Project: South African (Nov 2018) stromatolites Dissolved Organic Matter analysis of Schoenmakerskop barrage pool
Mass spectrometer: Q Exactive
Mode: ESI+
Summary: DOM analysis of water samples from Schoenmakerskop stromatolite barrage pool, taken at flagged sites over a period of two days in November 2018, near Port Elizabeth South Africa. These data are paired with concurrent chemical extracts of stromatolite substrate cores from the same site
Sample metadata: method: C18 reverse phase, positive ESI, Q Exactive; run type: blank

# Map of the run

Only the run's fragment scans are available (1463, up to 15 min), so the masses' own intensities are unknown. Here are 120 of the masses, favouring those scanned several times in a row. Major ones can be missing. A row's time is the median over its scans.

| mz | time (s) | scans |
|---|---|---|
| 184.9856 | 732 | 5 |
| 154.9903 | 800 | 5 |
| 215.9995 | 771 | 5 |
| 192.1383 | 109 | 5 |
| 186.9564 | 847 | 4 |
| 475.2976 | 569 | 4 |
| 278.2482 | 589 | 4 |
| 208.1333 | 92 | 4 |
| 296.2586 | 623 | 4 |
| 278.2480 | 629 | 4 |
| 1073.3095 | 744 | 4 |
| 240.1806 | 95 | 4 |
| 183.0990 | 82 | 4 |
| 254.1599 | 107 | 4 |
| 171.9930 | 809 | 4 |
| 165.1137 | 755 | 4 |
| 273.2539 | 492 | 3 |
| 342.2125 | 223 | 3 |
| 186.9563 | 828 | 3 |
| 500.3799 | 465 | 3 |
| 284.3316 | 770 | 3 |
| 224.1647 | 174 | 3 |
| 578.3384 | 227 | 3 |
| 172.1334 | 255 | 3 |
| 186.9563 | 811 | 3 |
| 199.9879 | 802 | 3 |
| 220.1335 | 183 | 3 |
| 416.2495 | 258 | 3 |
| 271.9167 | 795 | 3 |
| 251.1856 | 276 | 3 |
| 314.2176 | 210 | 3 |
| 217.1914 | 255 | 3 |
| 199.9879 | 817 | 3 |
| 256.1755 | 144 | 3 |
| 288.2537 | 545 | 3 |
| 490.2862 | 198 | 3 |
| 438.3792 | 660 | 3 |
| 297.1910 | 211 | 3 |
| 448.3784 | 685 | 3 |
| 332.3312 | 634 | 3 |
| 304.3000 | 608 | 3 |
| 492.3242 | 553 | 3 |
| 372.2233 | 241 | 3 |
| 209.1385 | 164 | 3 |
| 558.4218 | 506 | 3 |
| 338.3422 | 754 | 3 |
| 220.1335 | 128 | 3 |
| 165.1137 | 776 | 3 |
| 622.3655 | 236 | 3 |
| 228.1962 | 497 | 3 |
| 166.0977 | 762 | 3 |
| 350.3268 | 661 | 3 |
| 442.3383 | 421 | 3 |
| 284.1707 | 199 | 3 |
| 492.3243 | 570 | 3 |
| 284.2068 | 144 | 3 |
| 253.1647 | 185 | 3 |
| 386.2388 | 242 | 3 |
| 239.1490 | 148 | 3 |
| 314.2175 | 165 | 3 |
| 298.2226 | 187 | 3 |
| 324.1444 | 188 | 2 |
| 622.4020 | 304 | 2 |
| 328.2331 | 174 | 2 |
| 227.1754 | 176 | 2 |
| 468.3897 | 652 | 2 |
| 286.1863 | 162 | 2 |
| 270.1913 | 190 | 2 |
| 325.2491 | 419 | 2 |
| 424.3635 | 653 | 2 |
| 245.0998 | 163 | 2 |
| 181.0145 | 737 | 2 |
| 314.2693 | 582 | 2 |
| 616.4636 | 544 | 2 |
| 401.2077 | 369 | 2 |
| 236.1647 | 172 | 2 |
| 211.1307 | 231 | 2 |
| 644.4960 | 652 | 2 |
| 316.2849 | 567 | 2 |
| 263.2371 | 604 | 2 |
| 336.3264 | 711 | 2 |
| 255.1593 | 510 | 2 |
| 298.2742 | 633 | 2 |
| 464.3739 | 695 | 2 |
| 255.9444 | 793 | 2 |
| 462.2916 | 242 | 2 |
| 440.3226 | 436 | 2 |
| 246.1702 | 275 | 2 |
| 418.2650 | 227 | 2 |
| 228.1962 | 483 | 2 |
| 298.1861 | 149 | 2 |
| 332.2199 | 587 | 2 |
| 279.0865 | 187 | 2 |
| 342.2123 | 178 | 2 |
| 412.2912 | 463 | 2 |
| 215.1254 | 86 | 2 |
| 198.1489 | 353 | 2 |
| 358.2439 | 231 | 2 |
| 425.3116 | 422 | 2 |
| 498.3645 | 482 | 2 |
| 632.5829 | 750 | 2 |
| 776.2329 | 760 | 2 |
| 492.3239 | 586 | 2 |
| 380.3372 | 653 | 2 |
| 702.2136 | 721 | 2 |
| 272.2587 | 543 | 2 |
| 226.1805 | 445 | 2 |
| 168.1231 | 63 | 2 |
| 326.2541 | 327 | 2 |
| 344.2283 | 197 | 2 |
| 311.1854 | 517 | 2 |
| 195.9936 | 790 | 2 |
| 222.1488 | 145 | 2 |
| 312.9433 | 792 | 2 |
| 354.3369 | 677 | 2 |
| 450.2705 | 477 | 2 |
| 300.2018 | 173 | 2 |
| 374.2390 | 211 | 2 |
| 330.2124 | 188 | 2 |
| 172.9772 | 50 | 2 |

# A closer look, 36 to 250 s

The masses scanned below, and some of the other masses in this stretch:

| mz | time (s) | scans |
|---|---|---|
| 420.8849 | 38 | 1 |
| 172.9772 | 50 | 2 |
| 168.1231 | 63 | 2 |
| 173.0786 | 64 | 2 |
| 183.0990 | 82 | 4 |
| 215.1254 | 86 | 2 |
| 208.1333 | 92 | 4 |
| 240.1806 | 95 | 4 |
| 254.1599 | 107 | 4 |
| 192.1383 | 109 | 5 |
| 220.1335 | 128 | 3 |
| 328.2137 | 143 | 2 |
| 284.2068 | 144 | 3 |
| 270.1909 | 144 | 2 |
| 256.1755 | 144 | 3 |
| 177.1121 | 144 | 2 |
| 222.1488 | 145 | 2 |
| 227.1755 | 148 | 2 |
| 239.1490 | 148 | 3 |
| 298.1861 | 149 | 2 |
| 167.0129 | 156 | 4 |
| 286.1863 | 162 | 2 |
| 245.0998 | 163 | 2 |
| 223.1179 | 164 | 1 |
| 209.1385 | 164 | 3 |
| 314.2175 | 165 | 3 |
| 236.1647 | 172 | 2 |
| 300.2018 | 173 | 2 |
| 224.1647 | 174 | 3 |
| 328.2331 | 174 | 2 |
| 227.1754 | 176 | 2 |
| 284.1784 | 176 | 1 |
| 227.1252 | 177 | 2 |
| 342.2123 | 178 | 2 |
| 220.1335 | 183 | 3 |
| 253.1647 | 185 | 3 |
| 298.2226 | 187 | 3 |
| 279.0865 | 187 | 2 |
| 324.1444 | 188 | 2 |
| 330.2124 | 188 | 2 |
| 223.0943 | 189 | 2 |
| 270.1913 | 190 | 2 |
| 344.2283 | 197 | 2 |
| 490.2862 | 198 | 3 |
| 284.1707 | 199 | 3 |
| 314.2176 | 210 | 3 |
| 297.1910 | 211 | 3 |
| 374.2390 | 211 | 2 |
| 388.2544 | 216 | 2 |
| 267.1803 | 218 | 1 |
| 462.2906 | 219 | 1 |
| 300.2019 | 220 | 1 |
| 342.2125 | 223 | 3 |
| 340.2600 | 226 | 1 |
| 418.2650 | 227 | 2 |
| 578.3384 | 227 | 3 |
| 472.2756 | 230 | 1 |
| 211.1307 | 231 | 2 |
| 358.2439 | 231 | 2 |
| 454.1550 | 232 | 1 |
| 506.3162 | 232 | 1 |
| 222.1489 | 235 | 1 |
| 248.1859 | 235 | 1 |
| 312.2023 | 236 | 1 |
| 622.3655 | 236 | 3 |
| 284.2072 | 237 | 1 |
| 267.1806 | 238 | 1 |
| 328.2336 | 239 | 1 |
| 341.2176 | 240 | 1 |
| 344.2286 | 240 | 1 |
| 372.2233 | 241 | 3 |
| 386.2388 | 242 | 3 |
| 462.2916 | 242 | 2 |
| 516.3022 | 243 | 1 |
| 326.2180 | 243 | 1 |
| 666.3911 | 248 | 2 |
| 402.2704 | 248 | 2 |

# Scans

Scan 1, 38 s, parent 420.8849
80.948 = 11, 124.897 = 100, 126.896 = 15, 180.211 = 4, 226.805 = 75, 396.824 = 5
Reads as inorganic or metal-containing ion. Confidence 0.65.

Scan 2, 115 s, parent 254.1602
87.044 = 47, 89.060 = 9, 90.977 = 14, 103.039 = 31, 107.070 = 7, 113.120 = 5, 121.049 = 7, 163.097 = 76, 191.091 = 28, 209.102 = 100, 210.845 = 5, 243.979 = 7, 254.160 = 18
C10H24NO6+; most likely C10H20O6 as [M+NH4]+. No structure assigned. Confidence 0.95.
Chance of each structure for C10H20O6 [M+NH4]+:
- ethyl 2-[2-[2-(2-hydroxyethoxy)ethoxy]ethoxy]acetate, CCOC(=O)COCCOCCOCCO (0.23)
- something else (0.77)
Fragment ions:
- m/z 254.160 precursor
- m/z 209.102 C8H17O6+ (loss of C2H7N)
- m/z 191.091 C8H15O5+
- m/z 163.097 C7H15O4+ (loss of C3H9NO2)
- m/z 121.049 C4H9O4+ (loss of C6H15NO2)
- m/z 107.070 C4H11O3+ (loss of C6H13NO3)
- m/z 103.039 C4H7O3+
- m/z 89.060 C4H9O2+ (loss of C6H15NO4)
- m/z 87.044 C4H7O2+

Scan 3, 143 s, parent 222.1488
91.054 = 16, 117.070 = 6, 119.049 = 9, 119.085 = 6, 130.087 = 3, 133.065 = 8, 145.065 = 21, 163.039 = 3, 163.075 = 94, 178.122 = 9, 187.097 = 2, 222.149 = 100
The ion is C13H20NO2+. Confidence 1.00.
Fragment ions:
- m/z 222.149 precursor
- m/z 178.122 C11H16NO+ (loss of C2H4O)
- m/z 163.075 C10H11O2+ (loss of C3H9N)
- m/z 145.065 C10H9O+
- m/z 133.065 C9H9O+ (loss of C4H11NO)
- m/z 119.085 C9H11+ (loss of C4H9NO2)
- m/z 119.049 C8H7O+ (loss of C5H13NO)
- m/z 117.070 C9H9+ (loss of C4H11NO2)
- m/z 91.054 C7H7+ (loss of C6H13NO2)

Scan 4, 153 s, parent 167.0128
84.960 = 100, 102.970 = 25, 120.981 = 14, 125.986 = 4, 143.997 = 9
Reads as inorganic or metal-containing ion. Confidence 0.80.

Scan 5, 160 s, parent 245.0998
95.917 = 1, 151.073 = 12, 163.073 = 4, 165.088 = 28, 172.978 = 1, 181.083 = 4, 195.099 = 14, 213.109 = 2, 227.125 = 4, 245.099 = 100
C9H18NaO6+; most likely C9H18O6 as [M+Na]+. No structure assigned. This ion alone may not settle the call. Confidence 0.90.
Fragment ions:
- m/z 245.099 precursor
- m/z 181.083 C8H14NaO3+ (loss of CH2O2 + H2O)
- m/z 165.088 C8H14NaO2+ (loss of CH4O4)
- m/z 151.073 C7H12NaO2+ (loss of C2H6O4)

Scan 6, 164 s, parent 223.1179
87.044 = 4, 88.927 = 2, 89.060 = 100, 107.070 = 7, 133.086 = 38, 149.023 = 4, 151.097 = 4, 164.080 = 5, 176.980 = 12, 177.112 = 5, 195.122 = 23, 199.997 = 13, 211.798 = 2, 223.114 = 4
Appears at about the same time as scan 5, and the two masses fit one molecule, C9H18O6, as [M+Na]+ there and [M+H]+ here. Tentatively 2-[2-[2-(2-hydroxyethoxy)ethoxy]ethoxy]ethyl formate, O=COCCOCCOCCOCCO (C9H18O6, [M+H]+). Confidence 0.52.
Chance of each structure for C9H18O6 [M+H]+:
- 2-[2-[2-(2-hydroxyethoxy)ethoxy]ethoxy]ethyl formate, O=COCCOCCOCCOCCO (0.52)
- something else (0.48)
Fragment ions:
- m/z 195.122 C8H19O5+ (loss of CO)
- m/z 177.112 C8H17O4+ (loss of CH2O2)
- m/z 151.097 C6H15O4+ (loss of C3H4O2)
- m/z 133.086 C6H13O3+ (loss of C3H6O3)
- m/z 107.070 C4H11O3+ (loss of C5H8O3)
- m/z 89.060 C4H9O2+ (loss of C5H10O4)

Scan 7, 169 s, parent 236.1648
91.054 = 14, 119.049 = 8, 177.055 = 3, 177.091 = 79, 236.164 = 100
C14H22NO2+; most likely C14H22NO2 as [M]+. No structure assigned. Confidence 0.81.
Chance of each structure for C14H22NO2 [M]+:
- trimethyl-(4-oxo-4-phenylmethoxybutyl)azanium, C[N+](C)(C)CCCC(=O)OCc1ccccc1 (0.30)
- CC(C[N+](C)(C)C)OC(=O)Cc1ccccc1 (in silico) (0.06)
- something else (0.64)
Fragment ions:
- m/z 236.164 precursor
- m/z 177.091 C11H13O2+ (loss of C3H9N)
- m/z 119.049 C8H7O+ (loss of C6H15NO)
- m/z 91.054 C7H7+ (loss of C7H15NO2)

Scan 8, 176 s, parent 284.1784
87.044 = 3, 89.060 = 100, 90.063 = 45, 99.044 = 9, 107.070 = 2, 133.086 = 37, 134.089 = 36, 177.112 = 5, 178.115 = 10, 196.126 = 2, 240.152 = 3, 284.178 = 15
C12H27O7+; most likely C12H26O7 as [M+H]+. No structure assigned. What was isolated is the M+1 isotope of that ion. Confidence 0.78.

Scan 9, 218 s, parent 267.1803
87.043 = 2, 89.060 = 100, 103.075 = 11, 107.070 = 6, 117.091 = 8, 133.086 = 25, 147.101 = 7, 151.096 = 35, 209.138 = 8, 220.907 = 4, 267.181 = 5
C12H27O6+; most likely C12H26O6 as [M+H]+. No structure assigned. Confidence 0.94.
Chance of each structure for C12H26O6 [M+H]+:
- CC(CO)OCC(C)OCCOCCOCCO (in silico) (0.08)
- CC(CO)OC(C)COCCOCCOCCO (in silico) (0.04)
- CC(O)COC(C)COCCOCCOCCO (in silico) (0.03)
- something else (0.85)
Fragment ions:
- m/z 267.181 precursor
- m/z 209.138 C9H21O5+ (loss of C3H6O)
- m/z 151.096 C6H15O4+ (loss of C6H12O2)
- m/z 147.101 C7H15O3+ (loss of C5H12O3)
- m/z 133.086 C6H13O3+ (loss of C6H14O3)
- m/z 117.091 C6H13O2+ (loss of C6H14O4)
- m/z 107.070 C4H11O3+ (loss of C8H16O3)
- m/z 103.075 C5H11O2+ (loss of C7H16O4)
- m/z 89.060 C4H9O2+ (loss of C8H18O4)

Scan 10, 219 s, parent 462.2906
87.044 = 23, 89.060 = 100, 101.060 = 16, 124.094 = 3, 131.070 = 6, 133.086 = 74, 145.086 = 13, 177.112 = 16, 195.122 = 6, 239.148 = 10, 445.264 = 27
C19H44NO11+; most likely C19H40O11 as [M+NH4]+. No structure assigned. Confidence 0.97. Class: Glycerolipids.
Chance of each structure for C19H40O11 [M+NH4]+:
- OCCOCCOCCOCCOCC(O)COCCOCCOCCOCCO (in silico) (0.06)
- OCCOCCOCCOCCOCCOCC(O)COCCOCCOCCO (in silico) (0.05)
- something else (0.89)
Fragment ions:
- m/z 445.264 C19H41O11+ (loss of NH3)
- m/z 239.148 C10H23O6+
- m/z 195.122 C8H19O5+
- m/z 177.112 C8H17O4+
- m/z 145.086 C7H13O3+
- m/z 133.086 C6H13O3+
- m/z 131.070 C6H11O3+
- m/z 101.060 C5H9O2+
- m/z 89.060 C4H9O2+
- m/z 87.044 C4H7O2+

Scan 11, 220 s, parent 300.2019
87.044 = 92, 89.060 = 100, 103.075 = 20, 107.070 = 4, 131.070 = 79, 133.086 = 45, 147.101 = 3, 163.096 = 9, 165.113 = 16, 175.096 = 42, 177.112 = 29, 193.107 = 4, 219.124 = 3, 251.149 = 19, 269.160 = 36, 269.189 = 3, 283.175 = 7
C12H30NO7+; most likely C12H26O7 as [M+NH4]+. No structure assigned. Confidence 0.98. Class: Organooxygen compounds.
Chance of each structure for C12H26O7 [M+NH4]+:
- COC(COCCOCCOCCOCCO)OC (0.27)
- something else (0.73)
Fragment ions:
- m/z 283.175 C12H27O7+ (loss of NH3)
- m/z 269.160 C11H25O7+ (loss of CH5N)
- m/z 251.149 C11H23O6+
- m/z 165.113 C7H17O4+ (loss of C5H13NO3)
- m/z 163.096 C7H15O4+
- m/z 133.086 C6H13O3+
- m/z 131.070 C6H11O3+
- m/z 103.075 C5H11O2+
- m/z 89.060 C4H9O2+
- m/z 87.044 C4H7O2+

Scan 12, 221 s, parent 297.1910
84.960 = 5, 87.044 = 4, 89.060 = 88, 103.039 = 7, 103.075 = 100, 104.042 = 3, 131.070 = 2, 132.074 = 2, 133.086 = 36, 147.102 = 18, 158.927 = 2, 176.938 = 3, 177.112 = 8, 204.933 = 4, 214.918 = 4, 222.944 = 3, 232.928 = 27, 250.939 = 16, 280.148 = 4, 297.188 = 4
C13H29O7+; most likely C13H28O7 as [M+H]+. No structure assigned. Confidence 0.94.
Chance of each structure for C13H28O7 [M+H]+:
- hexaethylene glycol monomethyl ether, COCCOCCOCCOCCOCCOCCO (0.46)
- something else (0.54)
Fragment ions:
- m/z 297.188 precursor
- m/z 177.112 C8H17O4+ (loss of C5H12O3)
- m/z 147.102 C7H15O3+ (loss of C6H14O4)
- m/z 133.086 C6H13O3+ (loss of C7H16O4)
- m/z 103.075 C5H11O2+ (loss of C8H18O5)
- m/z 103.039 C4H7O3+
- m/z 89.060 C4H9O2+

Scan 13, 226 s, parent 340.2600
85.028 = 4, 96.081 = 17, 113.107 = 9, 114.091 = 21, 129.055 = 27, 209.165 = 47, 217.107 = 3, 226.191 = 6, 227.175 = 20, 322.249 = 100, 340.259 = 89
The ion is C18H34N3O3+. Confidence 0.99. Class: Lactams.
Fragment ions:
- m/z 340.259 precursor
- m/z 322.249 C18H32N3O2+ (loss of H2O)
- m/z 227.175 C12H23N2O2+ (loss of C6H11NO)
- m/z 226.191 C12H24N3O+ (loss of C6H10O2)
- m/z 209.165 C12H21N2O+ (loss of C6H13NO2)
- m/z 129.055 C6H9O3+
- m/z 114.091 C6H12NO+
- m/z 113.107 C6H13N2+
- m/z 96.081 C6H10N+

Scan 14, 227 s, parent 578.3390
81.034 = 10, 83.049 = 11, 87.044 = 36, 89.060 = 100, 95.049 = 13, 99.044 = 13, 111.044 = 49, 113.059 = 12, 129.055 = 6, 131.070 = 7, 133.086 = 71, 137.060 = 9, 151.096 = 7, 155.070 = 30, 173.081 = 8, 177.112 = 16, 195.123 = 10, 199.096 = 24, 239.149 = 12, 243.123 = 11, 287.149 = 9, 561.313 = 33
C24H52NO14+; most likely C24H48O14 as [M+NH4]+. No structure assigned. Confidence 0.96. Class: Organooxygen compounds.
Fragment ions:
- m/z 561.313 C24H49O14+ (loss of NH3)
- m/z 287.149 C14H23O6+
- m/z 243.123 C12H19O5+
- m/z 239.149 C10H23O6+
- m/z 199.096 C10H15O4+
- m/z 195.123 C8H19O5+
- m/z 177.112 C8H17O4+
- m/z 173.081 C8H13O4+
- m/z 155.070 C8H11O3+
- m/z 151.096 C6H15O4+
- m/z 137.060 C8H9O2+
- m/z 133.086 C6H13O3+
- m/z 131.070 C6H11O3+
- m/z 129.055 C6H9O3+
- m/z 113.059 C6H9O2+
- m/z 111.044 C6H7O2+
- m/z 99.044 C5H7O2+
- m/z 95.049 C6H7O+
- m/z 89.060 C4H9O2+
- m/z 87.044 C4H7O2+
- m/z 83.049 C5H7O+
- m/z 81.034 C5H5O+

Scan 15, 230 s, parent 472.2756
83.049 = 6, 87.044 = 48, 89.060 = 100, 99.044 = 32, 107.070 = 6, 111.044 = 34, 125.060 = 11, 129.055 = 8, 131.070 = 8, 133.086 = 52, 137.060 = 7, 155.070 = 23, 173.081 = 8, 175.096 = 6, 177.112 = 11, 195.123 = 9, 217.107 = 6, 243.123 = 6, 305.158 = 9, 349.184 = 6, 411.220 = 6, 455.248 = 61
C20H42NO11+; most likely C20H38O11 as [M+NH4]+. No structure assigned. Confidence 0.95.
Chance of each structure for C20H38O11 [M+NH4]+:
- OCCOCCOCCOCCOC1COC2C(OCCOCCOCCO)COC12 (in silico) (0.12)
- OCCOCCOCCOCCOC=COC=COCCOCCOCCOCCO (in silico) (0.03)
- something else (0.85)
Fragment ions:
- m/z 455.248 C20H39O11+ (loss of NH3)
- m/z 243.123 C12H19O5+
- m/z 217.107 C10H17O5+
- m/z 195.123 C8H19O5+
- m/z 177.112 C8H17O4+
- m/z 175.096 C8H15O4+
- m/z 173.081 C8H13O4+
- m/z 155.070 C8H11O3+
- m/z 137.060 C8H9O2+
- m/z 133.086 C6H13O3+
- m/z 131.070 C6H11O3+
- m/z 129.055 C6H9O3+
- m/z 125.060 C7H9O2+
- m/z 111.044 C6H7O2+
- m/z 107.070 C4H11O3+
- m/z 99.044 C5H7O2+
- m/z 89.060 C4H9O2+
- m/z 87.044 C4H7O2+
- m/z 83.049 C5H7O+

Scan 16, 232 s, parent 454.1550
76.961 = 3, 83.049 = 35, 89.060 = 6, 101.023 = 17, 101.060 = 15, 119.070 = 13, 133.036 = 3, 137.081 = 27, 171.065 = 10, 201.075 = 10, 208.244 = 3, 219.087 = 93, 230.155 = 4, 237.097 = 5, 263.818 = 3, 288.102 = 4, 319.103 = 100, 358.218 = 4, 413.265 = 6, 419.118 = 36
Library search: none. Ranked ion formulas (unconfirmed): C17H28NO13+, score 0.60. If C17H28NO13+: assigned ions: 419.118 C17H23O12+, 319.103 C13H19O9+, 237.097 C9H17O7+, 219.087 C9H15O6+, 201.075 C9H13O5+, 171.065 C8H11O4+, 137.081 C5H13O4+, 119.070 C5H11O3+, 101.060 C5H9O2+, 101.023 C4H5O3+, 89.060 C4H9O2+, 83.049 C5H7O+. Losses from the precursor: H2O + NH3 to 419.118.

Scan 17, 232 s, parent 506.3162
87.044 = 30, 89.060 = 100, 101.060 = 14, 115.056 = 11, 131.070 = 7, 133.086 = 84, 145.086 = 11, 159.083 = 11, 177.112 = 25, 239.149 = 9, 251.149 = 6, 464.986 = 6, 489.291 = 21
C21H48NO12+; most likely C21H44O12 as [M+NH4]+. No structure assigned. Confidence 0.98.
Chance of each structure for C21H44O12 [M+NH4]+:
- OCCOCCOCCOCCOCCOCC(O)COCCOCCOCCOCCO (in silico) (0.06)
- OCCOCCOCCOCCOCCOCCOCC(O)COCCOCCOCCO (in silico) (0.06)
- something else (0.88)
Fragment ions:
- m/z 489.291 C21H45O12+ (loss of NH3)
- m/z 251.149 C11H23O6+
- m/z 239.149 C10H23O6+
- m/z 177.112 C8H17O4+
- m/z 145.086 C7H13O3+
- m/z 133.086 C6H13O3+
- m/z 131.070 C6H11O3+
- m/z 101.060 C5H9O2+
- m/z 89.060 C4H9O2+
- m/z 87.044 C4H7O2+

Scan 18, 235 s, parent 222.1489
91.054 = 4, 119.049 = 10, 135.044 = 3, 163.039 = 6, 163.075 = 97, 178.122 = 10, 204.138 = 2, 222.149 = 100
The ion is C13H20NO2+. Confidence 0.99.
Fragment ions:
- m/z 222.149 precursor
- m/z 178.122 C11H16NO+ (loss of C2H4O)
- m/z 163.075 C10H11O2+ (loss of C3H9N)
- m/z 119.049 C8H7O+ (loss of C5H13NO)
- m/z 91.054 C7H7+ (loss of C6H13NO2)

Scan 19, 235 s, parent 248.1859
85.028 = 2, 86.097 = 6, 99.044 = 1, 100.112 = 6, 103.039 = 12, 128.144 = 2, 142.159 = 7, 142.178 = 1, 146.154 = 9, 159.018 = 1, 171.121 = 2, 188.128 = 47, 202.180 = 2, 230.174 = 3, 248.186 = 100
C12H26NO4+; most likely C12H25NO4 as [M+H]+. No structure assigned. Confidence 0.73. Class: Fatty Acyls.
Fragment ions:
- m/z 248.186 precursor
- m/z 230.174 C12H24NO3+ (loss of H2O)
- m/z 188.128 C9H18NO3+ (loss of C3H8O)
- m/z 146.154 C8H20NO+ (loss of C4H6O3)
- m/z 142.159 C9H20N+ (loss of C3H6O4)
- m/z 103.039 C4H7O3+ (loss of C8H19NO)
- m/z 100.112 C6H14N+ (loss of C6H12O4)
- m/z 86.097 C5H12N+ (loss of C7H14O4)
- m/z 85.028 C4H5O2+

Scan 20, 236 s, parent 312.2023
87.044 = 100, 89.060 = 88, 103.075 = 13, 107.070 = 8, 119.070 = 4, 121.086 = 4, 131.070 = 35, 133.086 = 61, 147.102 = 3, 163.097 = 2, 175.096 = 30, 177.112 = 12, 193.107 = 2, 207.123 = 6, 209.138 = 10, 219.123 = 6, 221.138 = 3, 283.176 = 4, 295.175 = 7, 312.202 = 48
C13H30NO7+; most likely C13H26O7 as [M+NH4]+. No structure assigned. Confidence 0.80.
Chance of each structure for C13H26O7 [M+NH4]+:
- COCCOCCOCCOCCOCCC(=O)OC (0.29)
- OCCOCCOCCOCCOCCOCC1CO1 (0.04)
- COCCOCCOCCOCCOCCOCC=O (0.04)
- something else (0.63)
Fragment ions:
- m/z 312.202 precursor
- m/z 295.175 C13H27O7+ (loss of NH3)
- m/z 219.123 C10H19O5+
- m/z 209.138 C9H21O5+ (loss of C4H9NO2)
- m/z 207.123 C9H19O5+ (loss of C4H11NO2)
- m/z 177.112 C8H17O4+ (loss of C5H13NO3)
- m/z 133.086 C6H13O3+ (loss of C7H17NO4)
- m/z 131.070 C6H11O3+
- m/z 107.070 C4H11O3+
- m/z 103.075 C5H11O2+
- m/z 89.060 C4H9O2+
- m/z 87.044 C4H7O2+

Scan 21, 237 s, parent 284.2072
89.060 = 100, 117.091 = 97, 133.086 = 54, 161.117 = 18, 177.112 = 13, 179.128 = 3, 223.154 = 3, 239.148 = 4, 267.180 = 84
Tentatively 3,6,9,12,15-Pentaoxaheptadecan-1-ol, CCOCCOCCOCCOCCOCCO (C12H26O6, [M+NH4]+). Confidence 0.60. Class: Organooxygen compounds.
Chance of each structure for C12H26O6 [M+NH4]+:
- 3,6,9,12,15-Pentaoxaheptadecan-1-ol, CCOCCOCCOCCOCCOCCO (0.60)
- something else (0.40)
Fragment ions:
- m/z 267.180 C12H27O6+ (loss of NH3)
- m/z 133.086 C6H13O3+
- m/z 117.091 C6H13O2+
- m/z 89.060 C4H9O2+

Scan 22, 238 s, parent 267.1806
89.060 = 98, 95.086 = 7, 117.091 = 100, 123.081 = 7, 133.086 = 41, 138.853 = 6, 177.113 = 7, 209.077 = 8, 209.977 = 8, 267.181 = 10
Comes out with scan 21, and together they fit one molecule, C12H26O6, as [M+NH4]+ there and [M+H]+ here. So this ion is probably C12H27O6+.
Fragment ions:
- m/z 267.181 precursor
- m/z 177.113 C8H17O4+ (loss of C4H10O2)
- m/z 133.086 C6H13O3+ (loss of C6H14O3)
- m/z 123.081 C8H11O+
- m/z 117.091 C6H13O2+ (loss of C6H14O4)
- m/z 95.086 C7H11+
- m/z 89.060 C4H9O2+ (loss of C8H18O4)

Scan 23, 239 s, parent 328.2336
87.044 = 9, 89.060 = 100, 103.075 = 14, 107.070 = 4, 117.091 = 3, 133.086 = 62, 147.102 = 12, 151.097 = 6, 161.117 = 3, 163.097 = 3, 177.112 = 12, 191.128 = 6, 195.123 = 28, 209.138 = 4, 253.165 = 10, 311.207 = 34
C14H34NO7+; most likely C14H30O7 as [M+NH4]+. No structure assigned. Confidence 1.00. Class: Organooxygen compounds.
Chance of each structure for C14H30O7 [M+NH4]+:
- OCCCOCCOCCOCCOCCOCCCO (0.10)
- OCCCOCCCOCCOCCOCCOCCO (in silico) (0.05)
- CC(O)COC(C)COCCOCCOCCOCCO (in silico) (0.04)
- something else (0.81)
Fragment ions:
- m/z 311.207 C14H31O7+ (loss of NH3)
- m/z 253.165 C11H25O6+ (loss of C3H9NO)
- m/z 195.123 C8H19O5+ (loss of C6H15NO2)
- m/z 177.112 C8H17O4+
- m/z 151.097 C6H15O4+ (loss of C8H19NO3)
- m/z 147.102 C7H15O3+
- m/z 133.086 C6H13O3+
- m/z 107.070 C4H11O3+
- m/z 103.075 C5H11O2+
- m/z 89.060 C4H9O2+
- m/z 87.044 C4H7O2+

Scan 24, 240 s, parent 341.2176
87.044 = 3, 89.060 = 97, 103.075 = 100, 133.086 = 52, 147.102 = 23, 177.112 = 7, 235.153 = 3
The ion is C15H33O8+. Confidence 1.00. Class: Organooxygen compounds.
Fragment ions:
- m/z 177.112 C8H17O4+ (loss of C7H16O4)
- m/z 147.102 C7H15O3+ (loss of C8H18O5)
- m/z 133.086 C6H13O3+
- m/z 103.075 C5H11O2+
- m/z 89.060 C4H9O2+

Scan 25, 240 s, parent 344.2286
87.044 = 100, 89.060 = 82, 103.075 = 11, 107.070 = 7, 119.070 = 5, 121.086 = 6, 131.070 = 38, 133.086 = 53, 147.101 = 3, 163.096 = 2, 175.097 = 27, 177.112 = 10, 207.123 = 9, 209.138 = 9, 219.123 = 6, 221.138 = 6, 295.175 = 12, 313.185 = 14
C14H34NO8+; most likely C14H30O8 as [M+NH4]+. No structure assigned. Confidence 0.95. Class: Organooxygen compounds.
Chance of each structure for C14H30O8 [M+NH4]+:
- heptaethylene glycol, OCCOCCOCCOCCOCCOCCOCCO (0.18)
- COC(COCCOCCOCCOCCOCCO)OC (in silico) (0.10)
- something else (0.72)
Fragment ions:
- m/z 313.185 C13H29O8+ (loss of CH5N)
- m/z 295.175 C13H27O7+
- m/z 209.138 C9H21O5+ (loss of C5H13NO3)
- m/z 177.112 C8H17O4+
- m/z 175.097 C8H15O4+
- m/z 133.086 C6H13O3+
- m/z 131.070 C6H11O3+
- m/z 121.086 C5H13O3+
- m/z 119.070 C5H11O3+
- m/z 107.070 C4H11O3+
- m/z 103.075 C5H11O2+
- m/z 89.060 C4H9O2+
- m/z 87.044 C4H7O2+

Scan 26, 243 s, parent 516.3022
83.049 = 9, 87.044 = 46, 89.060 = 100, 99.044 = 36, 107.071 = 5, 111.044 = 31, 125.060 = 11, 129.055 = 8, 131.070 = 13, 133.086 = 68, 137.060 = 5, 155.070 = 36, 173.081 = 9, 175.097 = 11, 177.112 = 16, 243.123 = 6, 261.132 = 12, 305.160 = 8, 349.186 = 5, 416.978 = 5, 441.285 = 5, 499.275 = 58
Best ion formula, uncertain: C22H46NO12+. Confidence 0.69.
Chance of each structure for C22H42O12 [M+NH4]+:
- OCCOCCOCCOCCOC1COC2C(OCCOCCOCCOCCO)COC12 (0.28)
- O=C(CCCCC(=O)OCCOCCOCCOCCO)OCCOCCOCCOCCO (0.06)
- OCCOCCOCCOCCOCCOC1COC2C(OCCOCCOCCO)COC12 (in silico) (0.03)
- something else (0.63)
Fragment ions:
- m/z 499.275 C22H43O12+ (loss of NH3)
- m/z 261.132 C12H21O6+
- m/z 243.123 C12H19O5+
- m/z 177.112 C8H17O4+
- m/z 175.097 C8H15O4+
- m/z 173.081 C8H13O4+
- m/z 155.070 C8H11O3+
- m/z 137.060 C8H9O2+
- m/z 133.086 C6H13O3+
- m/z 131.070 C6H11O3+
- m/z 129.055 C6H9O3+
- m/z 125.060 C7H9O2+
- m/z 111.044 C6H7O2+
- m/z 107.071 C4H11O3+
- m/z 99.044 C5H7O2+
- m/z 89.060 C4H9O2+
- m/z 87.044 C4H7O2+
- m/z 83.049 C5H7O+

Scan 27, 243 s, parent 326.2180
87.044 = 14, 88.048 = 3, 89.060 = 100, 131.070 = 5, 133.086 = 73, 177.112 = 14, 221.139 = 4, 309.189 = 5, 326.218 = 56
C14H32NO7+; most likely C14H28O7 as [M+NH4]+. No structure assigned. Confidence 0.93.
Chance of each structure:
- 21-Crown-7, C1COCCOCCOCCOCCOCCOCCO1 as [M+NH4]+ (0.45)
- C=COCCOCCOCCOCCOCCOCCO as [M+NH4]+ (0.12)
- 2-methyl-1,3,6,9,12,15,18-heptaoxacycloicosane, CC1OCCOCCOCCOCCOCCOCCO1 as [M+NH4]+ (0.07)
- NCCOCCOCCOCCOCCOCCOCCO as [M+H]+ (0.03)
- something else (0.33)
Fragment ions:
- m/z 326.218 precursor
- m/z 221.139 C10H21O5+ (loss of C4H11NO2)
- m/z 177.112 C8H17O4+ (loss of C6H15NO3)
- m/z 133.086 C6H13O3+ (loss of C8H19NO4)
- m/z 131.070 C6H11O3+
- m/z 89.060 C4H9O2+
- m/z 87.044 C4H7O2+

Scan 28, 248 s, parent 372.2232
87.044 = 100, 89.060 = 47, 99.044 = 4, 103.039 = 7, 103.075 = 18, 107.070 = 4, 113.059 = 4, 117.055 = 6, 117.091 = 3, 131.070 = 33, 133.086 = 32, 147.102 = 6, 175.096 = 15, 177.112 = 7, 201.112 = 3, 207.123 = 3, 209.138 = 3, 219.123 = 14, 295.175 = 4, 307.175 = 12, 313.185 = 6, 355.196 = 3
C15H34NO9+; most likely C15H30O9 as [M+NH4]+. No structure assigned. Confidence 0.87.
Chance of each structure for C15H30O9 [M+NH4]+:
- O=C(O)CCOCCOCCOCCOCCOCCOCCO (0.12)
- CC(=O)OCCOCCOCCOCCOCCOCCOCO (in silico) (0.05)
- CC(=O)OCOCCOCCOCCOCCOCCOCCO (in silico) (0.04)
- something else (0.79)
Fragment ions:
- m/z 313.185 C13H29O8+ (loss of C2H5NO)
- m/z 307.175 C14H27O7+
- m/z 295.175 C13H27O7+ (loss of C2H7NO2)
- m/z 177.112 C8H17O4+ (loss of C7H17NO5)
- m/z 175.096 C8H15O4+
- m/z 147.102 C7H15O3+
- m/z 133.086 C6H13O3+
- m/z 131.070 C6H11O3+
- m/z 117.055 C5H9O3+
- m/z 103.075 C5H11O2+
- m/z 103.039 C4H7O3+
- m/z 89.060 C4H9O2+
- m/z 87.044 C4H7O2+

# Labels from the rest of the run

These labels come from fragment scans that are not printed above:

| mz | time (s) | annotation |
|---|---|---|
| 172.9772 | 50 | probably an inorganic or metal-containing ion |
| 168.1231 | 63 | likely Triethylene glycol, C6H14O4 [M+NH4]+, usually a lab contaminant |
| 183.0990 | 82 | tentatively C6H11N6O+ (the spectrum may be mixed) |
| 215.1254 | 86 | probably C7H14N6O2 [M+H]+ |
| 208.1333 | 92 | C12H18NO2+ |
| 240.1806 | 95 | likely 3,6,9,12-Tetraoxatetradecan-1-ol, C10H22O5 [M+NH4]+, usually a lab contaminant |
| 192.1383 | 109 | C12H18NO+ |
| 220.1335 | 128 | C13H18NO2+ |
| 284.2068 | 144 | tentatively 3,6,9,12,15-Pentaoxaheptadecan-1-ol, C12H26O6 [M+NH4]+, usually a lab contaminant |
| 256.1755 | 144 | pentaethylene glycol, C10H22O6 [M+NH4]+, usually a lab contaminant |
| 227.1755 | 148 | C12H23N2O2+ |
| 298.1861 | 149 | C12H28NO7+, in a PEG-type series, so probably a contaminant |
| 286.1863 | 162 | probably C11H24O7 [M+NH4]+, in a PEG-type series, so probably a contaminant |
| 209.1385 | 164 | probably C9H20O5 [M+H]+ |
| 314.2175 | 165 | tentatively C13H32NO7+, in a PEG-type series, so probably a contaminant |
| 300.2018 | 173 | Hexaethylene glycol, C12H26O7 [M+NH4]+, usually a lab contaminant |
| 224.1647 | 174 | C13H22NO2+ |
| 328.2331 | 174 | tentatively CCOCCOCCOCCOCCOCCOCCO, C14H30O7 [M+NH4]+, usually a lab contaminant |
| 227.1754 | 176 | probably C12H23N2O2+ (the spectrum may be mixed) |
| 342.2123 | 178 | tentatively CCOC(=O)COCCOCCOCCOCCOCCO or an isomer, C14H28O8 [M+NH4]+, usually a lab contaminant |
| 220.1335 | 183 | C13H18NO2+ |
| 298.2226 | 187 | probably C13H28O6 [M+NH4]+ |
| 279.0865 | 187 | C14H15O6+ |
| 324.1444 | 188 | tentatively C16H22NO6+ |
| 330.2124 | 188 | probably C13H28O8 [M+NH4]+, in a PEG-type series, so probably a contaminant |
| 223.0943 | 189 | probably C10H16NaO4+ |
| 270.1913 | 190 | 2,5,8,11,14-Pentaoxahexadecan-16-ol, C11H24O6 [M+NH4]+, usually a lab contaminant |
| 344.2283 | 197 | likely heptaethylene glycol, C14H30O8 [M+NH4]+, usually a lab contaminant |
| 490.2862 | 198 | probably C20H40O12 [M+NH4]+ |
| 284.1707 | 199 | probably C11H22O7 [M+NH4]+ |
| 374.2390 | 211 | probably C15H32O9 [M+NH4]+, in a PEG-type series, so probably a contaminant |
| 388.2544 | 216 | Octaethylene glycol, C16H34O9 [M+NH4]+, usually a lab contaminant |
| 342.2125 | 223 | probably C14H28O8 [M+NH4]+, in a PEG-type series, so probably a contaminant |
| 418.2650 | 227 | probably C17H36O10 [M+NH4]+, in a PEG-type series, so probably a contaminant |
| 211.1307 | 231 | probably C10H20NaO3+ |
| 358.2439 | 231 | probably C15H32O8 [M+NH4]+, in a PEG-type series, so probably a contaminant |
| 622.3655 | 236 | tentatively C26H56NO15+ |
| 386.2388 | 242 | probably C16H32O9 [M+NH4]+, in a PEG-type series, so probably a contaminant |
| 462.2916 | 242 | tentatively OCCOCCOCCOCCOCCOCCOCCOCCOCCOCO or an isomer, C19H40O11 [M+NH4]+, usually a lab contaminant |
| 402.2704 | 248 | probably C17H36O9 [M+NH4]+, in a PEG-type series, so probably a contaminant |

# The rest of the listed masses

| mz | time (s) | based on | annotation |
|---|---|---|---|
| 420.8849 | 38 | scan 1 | probably an inorganic or metal-containing ion |
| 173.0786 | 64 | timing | probably [M+Na]+ of the molecule that gives 168.1231 (likely Triethylene glycol), usually a lab contaminant |
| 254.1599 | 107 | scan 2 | probably C10H20O6 [M+NH4]+ |
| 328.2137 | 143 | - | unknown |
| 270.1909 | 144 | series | probably an ethoxylated polymer, one of a series 44.026 Da apart in neutral mass |
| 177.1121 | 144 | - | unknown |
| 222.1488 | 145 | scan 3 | C13H20NO2+ |
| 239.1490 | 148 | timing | probably [M+H]+ of the molecule that gives 256.1755 (pentaethylene glycol), usually a lab contaminant |
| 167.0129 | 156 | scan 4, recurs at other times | probably an inorganic or metal-containing ion (perhaps background, or a peak's tail) |
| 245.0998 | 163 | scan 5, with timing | probably [M+Na]+ of the molecule that gives 223.1179 (C9H18O6), usually a lab contaminant |
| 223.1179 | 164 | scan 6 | tentatively 2-[2-[2-(2-hydroxyethoxy)ethoxy]ethoxy]ethyl formate, C9H18O6 [M+H]+, usually a lab contaminant |
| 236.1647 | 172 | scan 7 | probably C14H22NO2 [M]+ |
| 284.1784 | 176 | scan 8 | perhaps an isotope peak of C12H27O7+ |
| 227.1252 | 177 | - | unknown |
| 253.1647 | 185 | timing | probably [M+H]+ of the molecule that gives 270.1913 (2,5,8,11,14-Pentaoxahexadecan-16-ol), usually a lab contaminant |
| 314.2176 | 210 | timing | probably [M+NH4]+ of the molecule that gives 297.1910 (C13H28O7) |
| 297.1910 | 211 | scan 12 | probably C13H28O7 [M+H]+ |
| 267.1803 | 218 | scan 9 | probably C12H26O6 [M+H]+ |
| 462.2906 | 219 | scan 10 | probably C19H40O11 [M+NH4]+, in a PEG-type series, so probably a contaminant |
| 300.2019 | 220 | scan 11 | probably C12H26O7 [M+NH4]+, in a PEG-type series, so probably a contaminant |
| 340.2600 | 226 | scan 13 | C18H34N3O3+ |
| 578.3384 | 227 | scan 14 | probably C24H48O14 [M+NH4]+ |
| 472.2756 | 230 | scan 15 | probably C20H38O11 [M+NH4]+ |
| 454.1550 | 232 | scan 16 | unknown |
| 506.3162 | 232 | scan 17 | probably C21H44O12 [M+NH4]+, in a PEG-type series, so probably a contaminant |
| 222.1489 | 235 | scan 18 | C13H20NO2+ |
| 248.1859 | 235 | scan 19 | probably C12H25NO4 [M+H]+ |
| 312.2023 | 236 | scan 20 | probably C13H26O7 [M+NH4]+, in a PEG-type series, so probably a contaminant |
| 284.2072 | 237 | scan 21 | tentatively 3,6,9,12,15-Pentaoxaheptadecan-1-ol, C12H26O6 [M+NH4]+, usually a lab contaminant |
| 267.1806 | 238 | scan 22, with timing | probably [M+H]+ of the molecule that gives 284.2072 (tentatively 3,6,9,12,15-Pentaoxaheptadecan-1-ol), usually a lab contaminant |
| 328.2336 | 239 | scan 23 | probably C14H30O7 [M+NH4]+, in a PEG-type series, so probably a contaminant |
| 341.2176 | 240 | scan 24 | C15H33O8+ |
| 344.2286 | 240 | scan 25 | probably C14H30O8 [M+NH4]+, in a PEG-type series, so probably a contaminant |
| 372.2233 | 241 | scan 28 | probably C15H30O9 [M+NH4]+, in a PEG-type series, so probably a contaminant |
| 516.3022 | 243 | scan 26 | tentatively C22H46NO12+ |
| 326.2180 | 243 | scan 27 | probably C14H28O7 [M+NH4]+, in a PEG-type series, so probably a contaminant |
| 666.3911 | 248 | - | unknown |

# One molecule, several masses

- At 63 s, 2 masses probably come from one molecule, likely Triethylene glycol (C6H14O4), usually a lab contaminant: 168.1231 [M+NH4]+ and 173.0786 [M+Na]+.
- At 144 s, 2 masses probably come from one molecule, pentaethylene glycol (C10H22O6), usually a lab contaminant: 256.1755 [M+NH4]+ and 239.1490 [M+H]+.
- At 164 s, 2 masses probably come from one molecule, tentatively 2-[2-[2-(2-hydroxyethoxy)ethoxy]ethoxy]ethyl formate (C9H18O6), usually a lab contaminant: 223.1179 [M+H]+ and 245.0998 [M+Na]+.
- At 190 s, 2 masses probably come from one molecule, 2,5,8,11,14-Pentaoxahexadecan-16-ol (C11H24O6), usually a lab contaminant: 270.1913 [M+NH4]+ and 253.1647 [M+H]+.
- At 211 s, 2 masses probably come from one molecule, C13H28O7: 297.1910 [M+H]+ and 314.2176 [M+NH4]+.
- At 237 s, 2 masses probably come from one molecule, tentatively 3,6,9,12,15-Pentaoxaheptadecan-1-ol (C12H26O6), usually a lab contaminant: 284.2072 [M+NH4]+ and 267.1806 [M+H]+.